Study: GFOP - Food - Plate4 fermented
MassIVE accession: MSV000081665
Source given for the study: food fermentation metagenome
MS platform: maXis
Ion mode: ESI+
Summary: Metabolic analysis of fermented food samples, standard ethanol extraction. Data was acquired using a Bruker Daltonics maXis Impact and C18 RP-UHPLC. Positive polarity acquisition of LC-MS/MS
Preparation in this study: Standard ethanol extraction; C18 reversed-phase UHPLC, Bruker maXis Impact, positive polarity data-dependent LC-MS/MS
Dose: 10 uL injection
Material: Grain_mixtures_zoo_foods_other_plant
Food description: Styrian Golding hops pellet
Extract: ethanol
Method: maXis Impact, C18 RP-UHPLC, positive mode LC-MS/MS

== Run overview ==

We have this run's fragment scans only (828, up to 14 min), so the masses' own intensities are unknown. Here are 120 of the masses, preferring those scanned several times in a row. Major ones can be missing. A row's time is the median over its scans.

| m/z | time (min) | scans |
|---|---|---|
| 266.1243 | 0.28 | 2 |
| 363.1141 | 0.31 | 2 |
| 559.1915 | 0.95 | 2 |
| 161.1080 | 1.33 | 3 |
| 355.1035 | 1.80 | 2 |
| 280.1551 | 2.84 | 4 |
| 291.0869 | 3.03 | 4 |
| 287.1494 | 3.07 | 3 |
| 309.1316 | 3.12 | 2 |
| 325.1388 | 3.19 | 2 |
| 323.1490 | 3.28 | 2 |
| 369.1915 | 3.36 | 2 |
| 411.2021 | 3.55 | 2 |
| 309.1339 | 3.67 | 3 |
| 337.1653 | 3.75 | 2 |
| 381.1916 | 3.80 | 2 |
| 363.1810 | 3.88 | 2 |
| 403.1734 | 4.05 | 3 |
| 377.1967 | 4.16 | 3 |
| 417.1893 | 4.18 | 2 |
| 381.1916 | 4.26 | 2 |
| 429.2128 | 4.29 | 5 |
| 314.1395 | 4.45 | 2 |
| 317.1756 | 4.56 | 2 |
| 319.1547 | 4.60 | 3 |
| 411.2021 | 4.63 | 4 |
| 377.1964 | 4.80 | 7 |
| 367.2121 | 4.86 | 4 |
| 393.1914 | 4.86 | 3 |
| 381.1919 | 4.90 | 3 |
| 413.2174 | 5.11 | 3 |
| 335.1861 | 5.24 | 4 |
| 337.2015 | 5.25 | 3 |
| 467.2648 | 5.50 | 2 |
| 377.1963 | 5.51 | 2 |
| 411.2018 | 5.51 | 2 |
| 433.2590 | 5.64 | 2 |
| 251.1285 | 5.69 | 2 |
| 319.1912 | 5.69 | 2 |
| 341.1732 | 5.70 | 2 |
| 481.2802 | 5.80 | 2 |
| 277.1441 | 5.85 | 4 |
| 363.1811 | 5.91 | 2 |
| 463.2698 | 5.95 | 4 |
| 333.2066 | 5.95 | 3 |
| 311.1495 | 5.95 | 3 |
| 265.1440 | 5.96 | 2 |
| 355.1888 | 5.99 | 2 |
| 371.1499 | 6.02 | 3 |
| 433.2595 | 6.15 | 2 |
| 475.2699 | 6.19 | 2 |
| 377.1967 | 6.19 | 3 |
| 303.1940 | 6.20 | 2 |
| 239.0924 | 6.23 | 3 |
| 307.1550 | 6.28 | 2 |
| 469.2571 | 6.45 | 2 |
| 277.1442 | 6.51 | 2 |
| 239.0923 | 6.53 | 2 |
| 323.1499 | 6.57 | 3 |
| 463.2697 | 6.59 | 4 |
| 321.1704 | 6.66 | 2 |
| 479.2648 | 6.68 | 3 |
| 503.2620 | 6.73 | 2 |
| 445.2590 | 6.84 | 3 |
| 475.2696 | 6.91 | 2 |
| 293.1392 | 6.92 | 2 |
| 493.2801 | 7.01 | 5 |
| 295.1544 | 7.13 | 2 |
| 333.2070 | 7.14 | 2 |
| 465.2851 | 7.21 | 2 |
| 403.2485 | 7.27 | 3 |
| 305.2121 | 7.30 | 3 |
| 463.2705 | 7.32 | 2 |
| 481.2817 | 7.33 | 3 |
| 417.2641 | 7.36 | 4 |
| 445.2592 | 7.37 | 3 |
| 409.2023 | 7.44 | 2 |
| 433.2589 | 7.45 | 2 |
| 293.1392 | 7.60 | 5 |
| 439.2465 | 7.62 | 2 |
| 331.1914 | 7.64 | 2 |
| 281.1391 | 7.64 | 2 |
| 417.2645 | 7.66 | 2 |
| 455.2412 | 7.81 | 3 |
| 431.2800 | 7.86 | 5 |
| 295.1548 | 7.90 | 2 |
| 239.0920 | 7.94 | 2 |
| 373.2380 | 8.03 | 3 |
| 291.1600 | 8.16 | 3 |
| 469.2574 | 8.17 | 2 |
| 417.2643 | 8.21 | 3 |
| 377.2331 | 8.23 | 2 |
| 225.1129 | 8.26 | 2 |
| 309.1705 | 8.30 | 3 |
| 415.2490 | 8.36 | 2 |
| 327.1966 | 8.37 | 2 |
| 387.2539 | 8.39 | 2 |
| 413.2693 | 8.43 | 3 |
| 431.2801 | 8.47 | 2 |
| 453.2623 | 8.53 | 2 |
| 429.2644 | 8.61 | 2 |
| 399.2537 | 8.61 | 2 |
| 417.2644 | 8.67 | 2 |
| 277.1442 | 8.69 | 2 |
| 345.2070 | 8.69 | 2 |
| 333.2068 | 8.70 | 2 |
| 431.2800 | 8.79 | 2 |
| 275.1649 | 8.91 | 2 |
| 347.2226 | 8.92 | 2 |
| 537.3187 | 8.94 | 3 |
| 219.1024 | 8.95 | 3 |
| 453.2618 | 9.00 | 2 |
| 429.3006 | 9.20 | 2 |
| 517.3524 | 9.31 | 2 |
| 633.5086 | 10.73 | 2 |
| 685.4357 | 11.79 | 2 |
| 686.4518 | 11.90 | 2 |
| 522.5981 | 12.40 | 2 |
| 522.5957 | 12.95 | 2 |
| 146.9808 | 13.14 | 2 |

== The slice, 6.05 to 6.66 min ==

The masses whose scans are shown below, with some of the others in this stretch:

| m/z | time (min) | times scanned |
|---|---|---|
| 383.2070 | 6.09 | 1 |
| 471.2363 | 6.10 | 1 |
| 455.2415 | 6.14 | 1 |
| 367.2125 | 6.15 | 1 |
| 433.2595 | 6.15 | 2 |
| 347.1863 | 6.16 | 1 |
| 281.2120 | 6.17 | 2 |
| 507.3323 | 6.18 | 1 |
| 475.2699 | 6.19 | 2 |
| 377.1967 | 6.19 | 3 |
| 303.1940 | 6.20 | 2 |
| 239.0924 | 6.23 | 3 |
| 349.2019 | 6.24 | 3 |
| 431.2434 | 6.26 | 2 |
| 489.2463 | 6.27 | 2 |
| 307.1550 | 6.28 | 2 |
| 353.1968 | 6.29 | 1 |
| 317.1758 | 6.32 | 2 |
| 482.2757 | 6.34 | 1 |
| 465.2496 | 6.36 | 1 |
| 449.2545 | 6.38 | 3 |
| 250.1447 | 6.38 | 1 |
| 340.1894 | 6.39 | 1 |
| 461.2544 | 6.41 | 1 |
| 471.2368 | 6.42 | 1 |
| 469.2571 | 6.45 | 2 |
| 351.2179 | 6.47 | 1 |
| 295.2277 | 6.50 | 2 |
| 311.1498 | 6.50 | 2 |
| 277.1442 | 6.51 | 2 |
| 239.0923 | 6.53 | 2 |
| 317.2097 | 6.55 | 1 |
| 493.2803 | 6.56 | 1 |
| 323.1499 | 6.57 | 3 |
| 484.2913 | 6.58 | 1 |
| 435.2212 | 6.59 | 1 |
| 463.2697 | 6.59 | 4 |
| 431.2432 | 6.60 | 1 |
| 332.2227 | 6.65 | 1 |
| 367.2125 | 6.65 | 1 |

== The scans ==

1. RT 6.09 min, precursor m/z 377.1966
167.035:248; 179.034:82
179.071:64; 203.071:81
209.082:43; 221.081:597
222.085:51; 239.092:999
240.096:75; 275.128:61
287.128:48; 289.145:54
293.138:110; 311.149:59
Tentative composition C21H29O6+.
Peaks: 167.035: C8H7O4+ | 179.034: C9H7O4+ (loss of C12H22O2) | 179.071: C10H11O3+ (loss of C11H18O3) | 203.071: C12H11O3+ (loss of C9H18O3) | 209.082: C11H13O4+ (loss of C10H16O2) | 221.081: C12H13O4+ (loss of C9H16O2) | 239.092: C12H15O5+ (loss of C9H14O) | 275.128: C16H19O4+ (loss of C5H10O2) | 289.145: C17H21O4+ (loss of C4H8O2) | 311.149: C16H23O6+ (loss of C5H6)

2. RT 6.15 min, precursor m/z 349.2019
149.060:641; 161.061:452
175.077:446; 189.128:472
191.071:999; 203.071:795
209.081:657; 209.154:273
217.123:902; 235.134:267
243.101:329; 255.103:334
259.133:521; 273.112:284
Likely formula C20H28O5 ([M+H]+, ion C20H29O5+).
Peaks: 149.060: C9H9O2+ | 161.061: C10H9O2+ (loss of C10H20O3) | 175.077: C11H11O2+ (loss of C9H18O3) | 189.128: C13H17O+ (loss of C7H12O4) | 191.071: C11H11O3+ (loss of C9H18O2) | 203.071: C12H11O3+ (loss of C8H18O2) | 209.081: C11H13O4+ (loss of C9H16O) | 209.154: C13H21O2+ (loss of C7H8O3) | 217.123: C14H17O2+ (loss of C6H12O3) | 235.134: C14H19O3+ (loss of C6H10O2) | 259.133: C16H19O3+ (loss of C4H10O2)

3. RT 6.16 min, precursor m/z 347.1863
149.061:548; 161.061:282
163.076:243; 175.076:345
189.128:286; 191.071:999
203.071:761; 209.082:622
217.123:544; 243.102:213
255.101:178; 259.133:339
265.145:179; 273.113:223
Composition C20H27O5+; not identified further.
Peaks: 149.061: C9H9O2+ (loss of C11H18O3) | 161.061: C10H9O2+ (loss of C10H18O3) | 163.076: C10H11O2+ (loss of C10H16O3) | 175.076: C11H11O2+ (loss of C9H16O3) | 189.128: C13H17O+ (loss of C7H10O4) | 191.071: C11H11O3+ (loss of C9H16O2) | 203.071: C12H11O3+ (loss of C8H16O2) | 209.082: C11H13O4+ (loss of C9H14O) | 217.123: C14H17O2+ (loss of C6H10O3) | 243.102: C15H15O3+ (loss of C5H12O2) | 259.133: C16H19O3+ (loss of C4H8O2) | 265.145: C15H21O4+ (loss of C5H6O) | 273.113: C16H17O4+ (loss of C4H10O)

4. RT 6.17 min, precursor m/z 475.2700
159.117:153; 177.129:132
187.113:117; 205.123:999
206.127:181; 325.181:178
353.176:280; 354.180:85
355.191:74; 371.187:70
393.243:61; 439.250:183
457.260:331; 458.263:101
Tentative composition C27H39O7+.
Peaks: 159.117: C12H15+ | 177.129: C12H17O+ | 187.113: C13H15O+ | 205.123: C13H17O2+ | 325.181: C21H25O3+ (loss of C6H14O4) | 355.191: C22H27O4+ (loss of C5H12O3) | 371.187: C22H27O5+ (loss of C5H12O2) | 393.243: C26H33O3+ | 439.250: C27H35O5+ (loss of 2 H2O) | 457.260: C27H37O6+ (loss of H2O)

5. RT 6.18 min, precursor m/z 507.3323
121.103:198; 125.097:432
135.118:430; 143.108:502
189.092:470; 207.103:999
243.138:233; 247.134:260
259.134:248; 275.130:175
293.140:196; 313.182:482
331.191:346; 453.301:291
Tentative composition C29H47O7+.
Peaks: 125.097: C8H13O+ | 135.118: C10H15+ | 143.108: C8H15O2+ | 189.092: C12H13O2+ | 207.103: C12H15O3+ | 243.138: C16H19O2+ | 247.134: C15H19O3+ | 259.134: C16H19O3+ | 275.130: C16H19O4+ | 293.140: C16H21O5+ | 331.191: C20H27O4+ (loss of C9H20O3) | 453.301: C29H41O4+ (loss of 3 H2O)

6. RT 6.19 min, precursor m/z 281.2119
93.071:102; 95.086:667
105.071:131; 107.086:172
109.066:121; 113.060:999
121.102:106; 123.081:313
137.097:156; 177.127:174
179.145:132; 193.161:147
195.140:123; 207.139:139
Composition C17H29O3+; not identified further.
Peaks: 93.071: C7H9+ (loss of C10H20O3) | 95.086: C7H11+ (loss of C10H18O3) | 105.071: C8H9+ (loss of C9H20O3) | 107.086: C8H11+ (loss of C9H18O3) | 109.066: C7H9O+ (loss of C10H20O2) | 113.060: C6H9O2+ (loss of C11H20O) | 121.102: C9H13+ (loss of C8H16O3) | 123.081: C8H11O+ (loss of C9H18O2) | 137.097: C9H13O+ (loss of C8H16O2) | 177.127: C12H17O+ (loss of C5H12O2) | 179.145: C12H19O+ (loss of C5H10O2) | 195.140: C12H19O2+ (loss of C5H10O) | 207.139: C13H19O2+ (loss of C4H10O)

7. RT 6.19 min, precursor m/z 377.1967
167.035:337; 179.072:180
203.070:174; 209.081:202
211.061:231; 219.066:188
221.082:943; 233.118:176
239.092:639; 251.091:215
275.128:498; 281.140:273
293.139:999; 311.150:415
Likely formula C21H28O6 ([M+H]+, ion C21H29O6+).
Peaks: 167.035: C8H7O4+ | 179.072: C10H11O3+ (loss of C11H18O3) | 203.070: C12H11O3+ (loss of C9H18O3) | 209.081: C11H13O4+ (loss of C10H16O2) | 211.061: C10H11O5+ (loss of C11H18O) | 219.066: C12H11O4+ (loss of C9H18O2) | 221.082: C12H13O4+ (loss of C9H16O2) | 233.118: C14H17O3+ (loss of C7H12O3) | 239.092: C12H15O5+ (loss of C9H14O) | 251.091: C13H15O5+ (loss of C8H14O) | 275.128: C16H19O4+ (loss of C5H10O2) | 281.140: C15H21O5+ (loss of C6H8O) | 293.139: C16H21O5+ (loss of C5H8O) | 311.150: C16H23O6+ (loss of C5H6)

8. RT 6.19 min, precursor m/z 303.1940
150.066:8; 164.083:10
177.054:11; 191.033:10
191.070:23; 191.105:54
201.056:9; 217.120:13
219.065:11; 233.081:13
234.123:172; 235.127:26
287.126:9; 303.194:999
Likely formula C17H28O3 ([M+Na]+, ion C17H28NaO3+).
Peaks: 177.054: C8H10NaO3+ (loss of C9H18) | 191.070: C9H12NaO3+ (loss of C8H16) | 191.105: C10H16NaO2+ (loss of C7H12O) | 217.120: C12H18NaO2+ (loss of C5H10O) | 303.194: precursor

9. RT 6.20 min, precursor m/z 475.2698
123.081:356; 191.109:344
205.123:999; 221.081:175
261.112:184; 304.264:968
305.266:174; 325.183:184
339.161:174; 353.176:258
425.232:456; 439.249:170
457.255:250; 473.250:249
Tentative composition C27H39O7+. This scan alone may not settle the call.

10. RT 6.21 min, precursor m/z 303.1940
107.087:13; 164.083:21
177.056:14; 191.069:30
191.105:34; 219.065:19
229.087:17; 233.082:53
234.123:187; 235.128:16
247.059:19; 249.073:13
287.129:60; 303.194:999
Likely formula C17H28O3 ([M+Na]+, ion C17H28NaO3+).
Peaks: 107.087: C8H11+ (loss of C9H17NaO3) | 164.083: C10H12O2+• | 191.069: C9H12NaO3+ (loss of C8H16) | 191.105: C10H16NaO2+ (loss of C7H12O) | 303.194: precursor

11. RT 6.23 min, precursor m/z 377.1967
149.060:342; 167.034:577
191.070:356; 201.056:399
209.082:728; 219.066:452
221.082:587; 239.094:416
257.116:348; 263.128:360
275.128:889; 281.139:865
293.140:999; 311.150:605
Likely formula C21H28O6 ([M+H]+, ion C21H29O6+).
Peaks: 149.060: C9H9O2+ | 167.034: C8H7O4+ | 201.056: C12H9O3+ (loss of C9H20O3) | 209.082: C11H13O4+ (loss of C10H16O2) | 219.066: C12H11O4+ (loss of C9H18O2) | 221.082: C12H13O4+ (loss of C9H16O2) | 263.128: C15H19O4+ (loss of C6H10O2) | 275.128: C16H19O4+ (loss of C5H10O2) | 281.139: C15H21O5+ (loss of C6H8O) | 293.140: C16H21O5+ (loss of C5H8O) | 311.150: C16H23O6+ (loss of C5H6)

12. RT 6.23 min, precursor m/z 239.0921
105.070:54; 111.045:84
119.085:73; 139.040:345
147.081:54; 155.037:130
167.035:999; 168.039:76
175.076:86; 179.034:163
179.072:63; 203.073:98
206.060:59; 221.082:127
Composition C12H15O5+; not identified further.
Peaks: 105.070: C8H9+ (loss of C4H6O5) | 111.045: C6H7O2+ (loss of C6H8O3) | 119.085: C9H11+ (loss of C3H4O5) | 139.040: C7H7O3+ (loss of C5H8O2) | 147.081: C10H11O+ (loss of C2H4O4) | 167.035: C8H7O4+ (loss of C4H8O) | 175.076: C11H11O2+ (loss of CH2O2 + H2O) | 179.034: C9H7O4+ (loss of C3H8O) | 179.072: C10H11O3+ (loss of C2H4O2) | 221.082: C12H13O4+ (loss of H2O)

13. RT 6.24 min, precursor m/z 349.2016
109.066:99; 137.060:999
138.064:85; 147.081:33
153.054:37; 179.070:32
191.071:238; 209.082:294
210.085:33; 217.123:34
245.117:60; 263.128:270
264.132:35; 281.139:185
Likely formula C20H28O5 ([M+H]+, ion C20H29O5+).
Possible structures for C20H28O5 [M+H]+ (probability): Isocohumulone, CC(C)=CCC(=O)C1(O)C(O)=C(C(=O)C(C)C)C(=O)C1CC=C(C)C: 0.18 | other: 0.82
Peaks: 109.066: C7H9O+ | 137.060: C8H9O2+ | 191.071: C11H11O3+ (loss of C9H18O2) | 209.082: C11H13O4+ (loss of C9H16O) | 263.128: C15H19O4+ (loss of C5H10O) | 281.139: C15H21O5+ (loss of C5H8)

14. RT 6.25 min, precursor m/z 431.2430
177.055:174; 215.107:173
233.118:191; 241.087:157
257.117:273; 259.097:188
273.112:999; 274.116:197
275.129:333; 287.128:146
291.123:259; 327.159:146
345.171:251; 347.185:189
Tentative composition C25H35O6+. This scan alone may not settle the call.
Peaks: 177.055: C10H9O3+ | 215.107: C14H15O2+ | 233.118: C14H17O3+ (loss of C11H18O3) | 241.087: C15H13O3+ (loss of C10H22O3) | 259.097: C15H15O4+ (loss of C10H20O2) | 273.112: C16H17O4+ (loss of C9H18O2) | 275.129: C16H19O4+ (loss of C9H16O2) | 287.128: C17H19O4+ (loss of C8H16O2) | 291.123: C16H19O5+ (loss of C9H16O) | 327.159: C20H23O4+ (loss of C5H12O2) | 345.171: C20H25O5+ (loss of C5H10O) | 347.185: C20H27O5+ (loss of C5H8O)

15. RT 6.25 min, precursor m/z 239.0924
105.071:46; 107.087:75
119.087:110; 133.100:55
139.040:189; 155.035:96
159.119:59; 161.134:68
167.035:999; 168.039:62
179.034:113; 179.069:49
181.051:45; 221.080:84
Composition C12H15O5+; not identified further.
Peaks: 105.071: C8H9+ (loss of C4H6O5) | 107.087: C8H11+ (loss of C4H4O5) | 119.087: C9H11+ (loss of C3H4O5) | 139.040: C7H7O3+ (loss of C5H8O2) | 155.035: C7H7O4+ (loss of C5H8O) | 167.035: C8H7O4+ (loss of C4H8O) | 179.034: C9H7O4+ (loss of C3H8O) | 181.051: C9H9O4+ (loss of C3H6O)

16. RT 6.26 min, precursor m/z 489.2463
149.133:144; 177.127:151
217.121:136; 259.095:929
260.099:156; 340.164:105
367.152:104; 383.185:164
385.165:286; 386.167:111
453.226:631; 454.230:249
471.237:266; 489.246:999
Likely formula C25H38O8 ([M+Na]+, ion C25H38NaO8+).
Peaks: 149.133: C11H17+ | 177.127: C12H17O+ | 217.121: C12H18NaO2+ | 259.095: C13H16NaO4+ | 471.237: C25H36NaO7+ (loss of H2O) | 489.246: precursor

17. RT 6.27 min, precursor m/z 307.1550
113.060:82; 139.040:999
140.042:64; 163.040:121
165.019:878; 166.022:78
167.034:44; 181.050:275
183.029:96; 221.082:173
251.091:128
Composition C17H23O5+; not identified further.
Peaks: 113.060: C6H9O2+ (loss of C11H14O3) | 139.040: C7H7O3+ (loss of C10H16O2) | 163.040: C9H7O3+ (loss of C8H16O2) | 165.019: C8H5O4+ (loss of C9H18O) | 167.034: C8H7O4+ (loss of C9H16O) | 181.050: C9H9O4+ (loss of C8H14O) | 183.029: C8H7O5+ (loss of C9H16) | 221.082: C12H13O4+ (loss of C5H10O) | 251.091: C13H15O5+ (loss of C4H8)

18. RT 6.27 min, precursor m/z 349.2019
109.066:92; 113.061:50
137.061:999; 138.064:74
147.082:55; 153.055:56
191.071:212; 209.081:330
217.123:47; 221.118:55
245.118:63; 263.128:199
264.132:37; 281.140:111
Likely formula C20H28O5 ([M+H]+, ion C20H29O5+).
Possible structures for C20H28O5 [M+H]+ (probability): Isocohumulone, CC(C)=CCC(=O)C1(O)C(O)=C(C(=O)C(C)C)C(=O)C1CC=C(C)C: 0.18 | other: 0.82
Peaks: 109.066: C7H9O+ | 113.061: C6H9O2+ | 137.061: C8H9O2+ | 147.082: C10H11O+ | 153.055: C8H9O3+ (loss of C12H20O2) | 191.071: C11H11O3+ (loss of C9H18O2) | 209.081: C11H13O4+ (loss of C9H16O) | 217.123: C14H17O2+ (loss of C6H12O3) | 221.118: C13H17O3+ (loss of C7H12O2) | 245.118: C15H17O3+ (loss of C5H12O2) | 263.128: C15H19O4+ (loss of C5H10O) | 281.140: C15H21O5+ (loss of C5H8)

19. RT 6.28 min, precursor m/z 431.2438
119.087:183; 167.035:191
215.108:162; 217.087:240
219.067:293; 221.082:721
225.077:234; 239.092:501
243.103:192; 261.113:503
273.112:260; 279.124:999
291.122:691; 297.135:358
Tentative composition C25H35O6+.
Peaks: 119.087: C9H11+ | 167.035: C8H7O4+ | 215.108: C14H15O2+ | 217.087: C13H13O3+ | 219.067: C12H11O4+ | 221.082: C12H13O4+ | 225.077: C11H13O5+ | 239.092: C12H15O5+ (loss of C13H20O) | 243.103: C15H15O3+ (loss of C10H20O3) | 261.113: C15H17O4+ (loss of C10H18O2) | 279.124: C15H19O5+ (loss of C10H16O) | 297.135: C15H21O6+ (loss of C10H14)

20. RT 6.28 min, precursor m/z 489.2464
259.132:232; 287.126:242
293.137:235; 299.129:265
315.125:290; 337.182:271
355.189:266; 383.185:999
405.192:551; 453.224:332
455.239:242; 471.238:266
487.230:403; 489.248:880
Tentative composition C25H38NaO8+.
Peaks: 259.132: C14H20NaO3+ | 287.126: C15H20NaO4+ | 293.137: C14H22NaO5+ (loss of C11H16O3) | 337.182: C22H25O3+ | 355.189: C20H28NaO4+ (loss of C5H10O4) | 471.238: C25H36NaO7+ (loss of H2O) | 489.248: precursor

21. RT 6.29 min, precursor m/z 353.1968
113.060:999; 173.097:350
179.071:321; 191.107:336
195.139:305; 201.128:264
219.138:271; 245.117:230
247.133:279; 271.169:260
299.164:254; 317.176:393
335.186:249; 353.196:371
Likely formula C19H28O6 ([M+H]+, ion C19H29O6+).
Peaks: 113.060: C6H9O2+ | 173.097: C12H13O+ (loss of C7H16O5) | 179.071: C10H11O3+ (loss of C9H18O3) | 191.107: C12H15O2+ (loss of C7H14O4) | 195.139: C12H19O2+ (loss of C7H10O4) | 201.128: C14H17O+ (loss of C5H12O5) | 219.138: C14H19O2+ (loss of C5H10O4) | 247.133: C15H19O3+ (loss of C4H10O3) | 317.176: C19H25O4+ (loss of 2 H2O) | 335.186: C19H27O5+ (loss of H2O) | 353.196: precursor

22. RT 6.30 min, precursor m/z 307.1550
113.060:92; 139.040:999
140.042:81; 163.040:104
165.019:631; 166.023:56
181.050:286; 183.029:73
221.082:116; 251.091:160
Likely formula C17H22O5 ([M+H]+, ion C17H23O5+).
Peaks: 113.060: C6H9O2+ (loss of C11H14O3) | 139.040: C7H7O3+ (loss of C10H16O2) | 163.040: C9H7O3+ (loss of C8H16O2) | 165.019: C8H5O4+ (loss of C9H18O) | 181.050: C9H9O4+ (loss of C8H14O) | 183.029: C8H7O5+ (loss of C9H16) | 221.082: C12H13O4+ (loss of C5H10O) | 251.091: C13H15O5+ (loss of C4H8)

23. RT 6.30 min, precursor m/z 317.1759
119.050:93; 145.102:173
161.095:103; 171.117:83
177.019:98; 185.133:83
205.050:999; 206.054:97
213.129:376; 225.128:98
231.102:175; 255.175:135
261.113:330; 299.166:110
Composition C19H25O4+; not identified further.
Peaks: 119.050: C8H7O+ (loss of C11H18O3) | 145.102: C11H13+ (loss of C8H12O4) | 171.117: C13H15+ (loss of C6H10O4) | 177.019: C9H5O4+ (loss of C10H20) | 185.133: C14H17+ (loss of C5H8O4) | 205.050: C11H9O4+ (loss of C8H16) | 213.129: C15H17O+ (loss of C4H8O3) | 225.128: C16H17O+ (loss of C3H8O3) | 231.102: C14H15O3+ (loss of C5H10O) | 255.175: C18H23O+ (loss of CH2O3) | 261.113: C15H17O4+ (loss of C4H8) | 299.166: C19H23O3+ (loss of H2O)

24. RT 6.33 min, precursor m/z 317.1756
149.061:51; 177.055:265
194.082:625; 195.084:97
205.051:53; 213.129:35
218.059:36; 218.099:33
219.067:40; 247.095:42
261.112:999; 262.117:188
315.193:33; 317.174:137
Composition C19H25O4+; not identified further.
Peaks: 149.061: C9H9O2+ (loss of C10H16O2) | 177.055: C10H9O3+ (loss of C9H16O) | 205.051: C11H9O4+ (loss of C8H16) | 261.112: C15H17O4+ (loss of C4H8) | 317.174: precursor

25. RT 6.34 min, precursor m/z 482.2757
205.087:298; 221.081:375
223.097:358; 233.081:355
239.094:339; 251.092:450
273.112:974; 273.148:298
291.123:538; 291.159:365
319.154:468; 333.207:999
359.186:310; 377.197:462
Tentative composition C25H40NO8+. Another ion of the same compound would help confirm this.
Peaks: 205.087: C12H13O3+ | 223.097: C12H15O4+ | 233.081: C13H13O4+ | 239.094: C15H13NO2+• | 251.092: C13H15O5+ | 291.123: C16H19O5+ (loss of C9H21NO3) | 333.207: C20H29O4+ (loss of C5H11NO4) | 377.197: C21H29O6+ (loss of C4H11NO2)

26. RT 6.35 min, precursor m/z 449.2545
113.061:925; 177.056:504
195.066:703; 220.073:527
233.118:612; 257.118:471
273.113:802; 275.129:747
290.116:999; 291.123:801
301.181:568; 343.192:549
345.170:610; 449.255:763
Likely formula C25H36O7 ([M+H]+, ion C25H37O7+).
Peaks: 113.061: C6H9O2+ | 177.056: C10H9O3+ | 195.066: C10H11O4+ | 220.073: C12H12O4+• | 233.118: C14H17O3+ | 257.118: C16H17O3+ (loss of C9H20O4) | 273.113: C16H17O4+ (loss of C9H20O3) | 275.129: C16H19O4+ (loss of C9H18O3) | 290.116: C16H18O5+• | 291.123: C16H19O5+ (loss of C9H18O2) | 301.181: C19H25O3+ (loss of C6H12O4) | 343.192: C21H27O4+ (loss of C4H10O3) | 345.170: C20H25O5+ (loss of C5H12O2) | 449.255: precursor

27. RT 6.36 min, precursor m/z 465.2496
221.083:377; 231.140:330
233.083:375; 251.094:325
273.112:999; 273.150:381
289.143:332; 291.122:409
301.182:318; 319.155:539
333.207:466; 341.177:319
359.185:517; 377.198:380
Tentative composition C25H37O8+.
Peaks: 221.083: C12H13O4+ | 233.083: C13H13O4+ | 251.094: C13H15O5+ | 273.112: C16H17O4+ (loss of C9H20O4) | 273.150: C17H21O3+ (loss of C8H16O5) | 301.182: C19H25O3+ (loss of C6H12O5) | 319.155: C18H23O5+ (loss of C7H14O3) | 333.207: C20H29O4+ (loss of C5H8O4) | 359.185: C21H27O5+ (loss of C4H10O3) | 377.198: C21H29O6+ (loss of C4H8O2)

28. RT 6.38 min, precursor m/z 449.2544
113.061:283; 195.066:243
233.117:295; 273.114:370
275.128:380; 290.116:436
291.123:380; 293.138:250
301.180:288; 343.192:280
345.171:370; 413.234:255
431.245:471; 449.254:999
Likely formula C25H36O7 ([M+H]+, ion C25H37O7+).
Peaks: 113.061: C6H9O2+ | 195.066: C10H11O4+ | 233.117: C14H17O3+ | 273.114: C16H17O4+ (loss of C9H20O3) | 290.116: C16H18O5+• | 291.123: C16H19O5+ (loss of C9H18O2) | 293.138: C16H21O5+ (loss of C9H16O2) | 301.180: C19H25O3+ (loss of C6H12O4) | 343.192: C21H27O4+ (loss of C4H10O3) | 345.171: C20H25O5+ (loss of C5H12O2) | 413.234: C25H33O5+ (loss of 2 H2O) | 431.245: C25H35O6+ (loss of H2O) | 449.254: precursor

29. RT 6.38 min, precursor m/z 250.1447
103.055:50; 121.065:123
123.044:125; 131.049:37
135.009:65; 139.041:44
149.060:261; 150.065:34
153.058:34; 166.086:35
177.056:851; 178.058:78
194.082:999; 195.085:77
Composition C14H20NO3+; not identified further.
Peaks: 103.055: C8H7+ (loss of C6H13NO3) | 121.065: C8H9O+ (loss of C6H11NO2) | 149.060: C9H9O2+ (loss of C5H11NO) | 177.056: C10H9O3+ (loss of C4H11N) | 194.082: C10H12NO3+ (loss of C4H8)

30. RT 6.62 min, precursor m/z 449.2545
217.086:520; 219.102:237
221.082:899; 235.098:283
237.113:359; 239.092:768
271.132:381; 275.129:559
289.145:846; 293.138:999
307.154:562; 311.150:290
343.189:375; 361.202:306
Tentative composition C25H37O7+.
Peaks: 217.086: C13H13O3+ | 219.102: C13H15O3+ | 221.082: C12H13O4+ | 235.098: C13H15O4+ | 237.113: C13H17O4+ | 239.092: C12H15O5+ | 275.129: C16H19O4+ (loss of C9H18O3) | 289.145: C17H21O4+ (loss of C8H16O3) | 311.150: C16H23O6+ (loss of C9H14O) | 361.202: C21H29O5+ (loss of C4H8O2)

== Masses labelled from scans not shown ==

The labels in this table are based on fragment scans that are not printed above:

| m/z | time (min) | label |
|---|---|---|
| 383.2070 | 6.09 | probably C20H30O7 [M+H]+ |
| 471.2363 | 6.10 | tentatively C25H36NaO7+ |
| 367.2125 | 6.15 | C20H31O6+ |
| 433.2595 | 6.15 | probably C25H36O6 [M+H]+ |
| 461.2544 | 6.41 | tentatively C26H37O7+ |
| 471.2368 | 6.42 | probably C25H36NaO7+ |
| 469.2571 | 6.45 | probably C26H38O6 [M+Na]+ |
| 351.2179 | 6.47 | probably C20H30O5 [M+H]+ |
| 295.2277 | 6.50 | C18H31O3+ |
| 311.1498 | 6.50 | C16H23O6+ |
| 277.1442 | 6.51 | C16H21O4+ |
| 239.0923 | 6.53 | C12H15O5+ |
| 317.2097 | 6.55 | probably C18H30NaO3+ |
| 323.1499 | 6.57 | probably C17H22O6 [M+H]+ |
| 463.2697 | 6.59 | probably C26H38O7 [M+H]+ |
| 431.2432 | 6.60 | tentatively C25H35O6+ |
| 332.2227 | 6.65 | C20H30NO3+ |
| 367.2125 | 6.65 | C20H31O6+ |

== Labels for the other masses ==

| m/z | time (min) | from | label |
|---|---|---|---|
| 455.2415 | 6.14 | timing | probably [M+Na]+ of the molecule that gives 433.2595 (C25H36O6) |
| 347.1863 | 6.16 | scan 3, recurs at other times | C20H27O5+ (perhaps background, or a peak's tail) |
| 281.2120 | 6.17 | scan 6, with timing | probably [M+H]+ of the molecule that gives 303.1940 (C17H28O3) |
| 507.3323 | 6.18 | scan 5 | tentatively C29H47O7+ |
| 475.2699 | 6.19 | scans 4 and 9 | tentatively C27H39O7+ |
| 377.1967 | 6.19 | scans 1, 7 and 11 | probably C21H28O6 [M+H]+ |
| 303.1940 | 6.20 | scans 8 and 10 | probably C17H28O3 [M+Na]+ |
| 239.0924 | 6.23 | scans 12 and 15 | C12H15O5+ |
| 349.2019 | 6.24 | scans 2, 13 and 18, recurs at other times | probably C20H28O5 [M+H]+ (perhaps background, or a peak's tail) |
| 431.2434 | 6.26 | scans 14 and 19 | tentatively C25H35O6+ |
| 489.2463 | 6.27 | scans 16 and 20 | probably C25H38O8 [M+Na]+ |
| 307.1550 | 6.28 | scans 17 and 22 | probably C17H22O5 [M+H]+ |
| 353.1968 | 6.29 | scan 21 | probably C19H28O6 [M+H]+ |
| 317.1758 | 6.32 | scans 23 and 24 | C19H25O4+ |
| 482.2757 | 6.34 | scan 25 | tentatively C25H40NO8+ |
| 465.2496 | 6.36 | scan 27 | tentatively C25H37O8+ |
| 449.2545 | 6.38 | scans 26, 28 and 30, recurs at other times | probably C25H36O7 [M+H]+ (perhaps background, or a peak's tail) |
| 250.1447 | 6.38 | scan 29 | C14H20NO3+ |
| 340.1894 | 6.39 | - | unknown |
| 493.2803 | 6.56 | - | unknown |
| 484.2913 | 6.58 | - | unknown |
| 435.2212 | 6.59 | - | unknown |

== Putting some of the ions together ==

- At 6.15 min, 2 masses probably come from one molecule, C25H36O6: 433.2595 [M+H]+ and 455.2415 [M+Na]+.
- At 6.20 min, 2 masses probably come from one molecule, C17H28O3: 303.1940 [M+Na]+ and 281.2120 [M+H]+.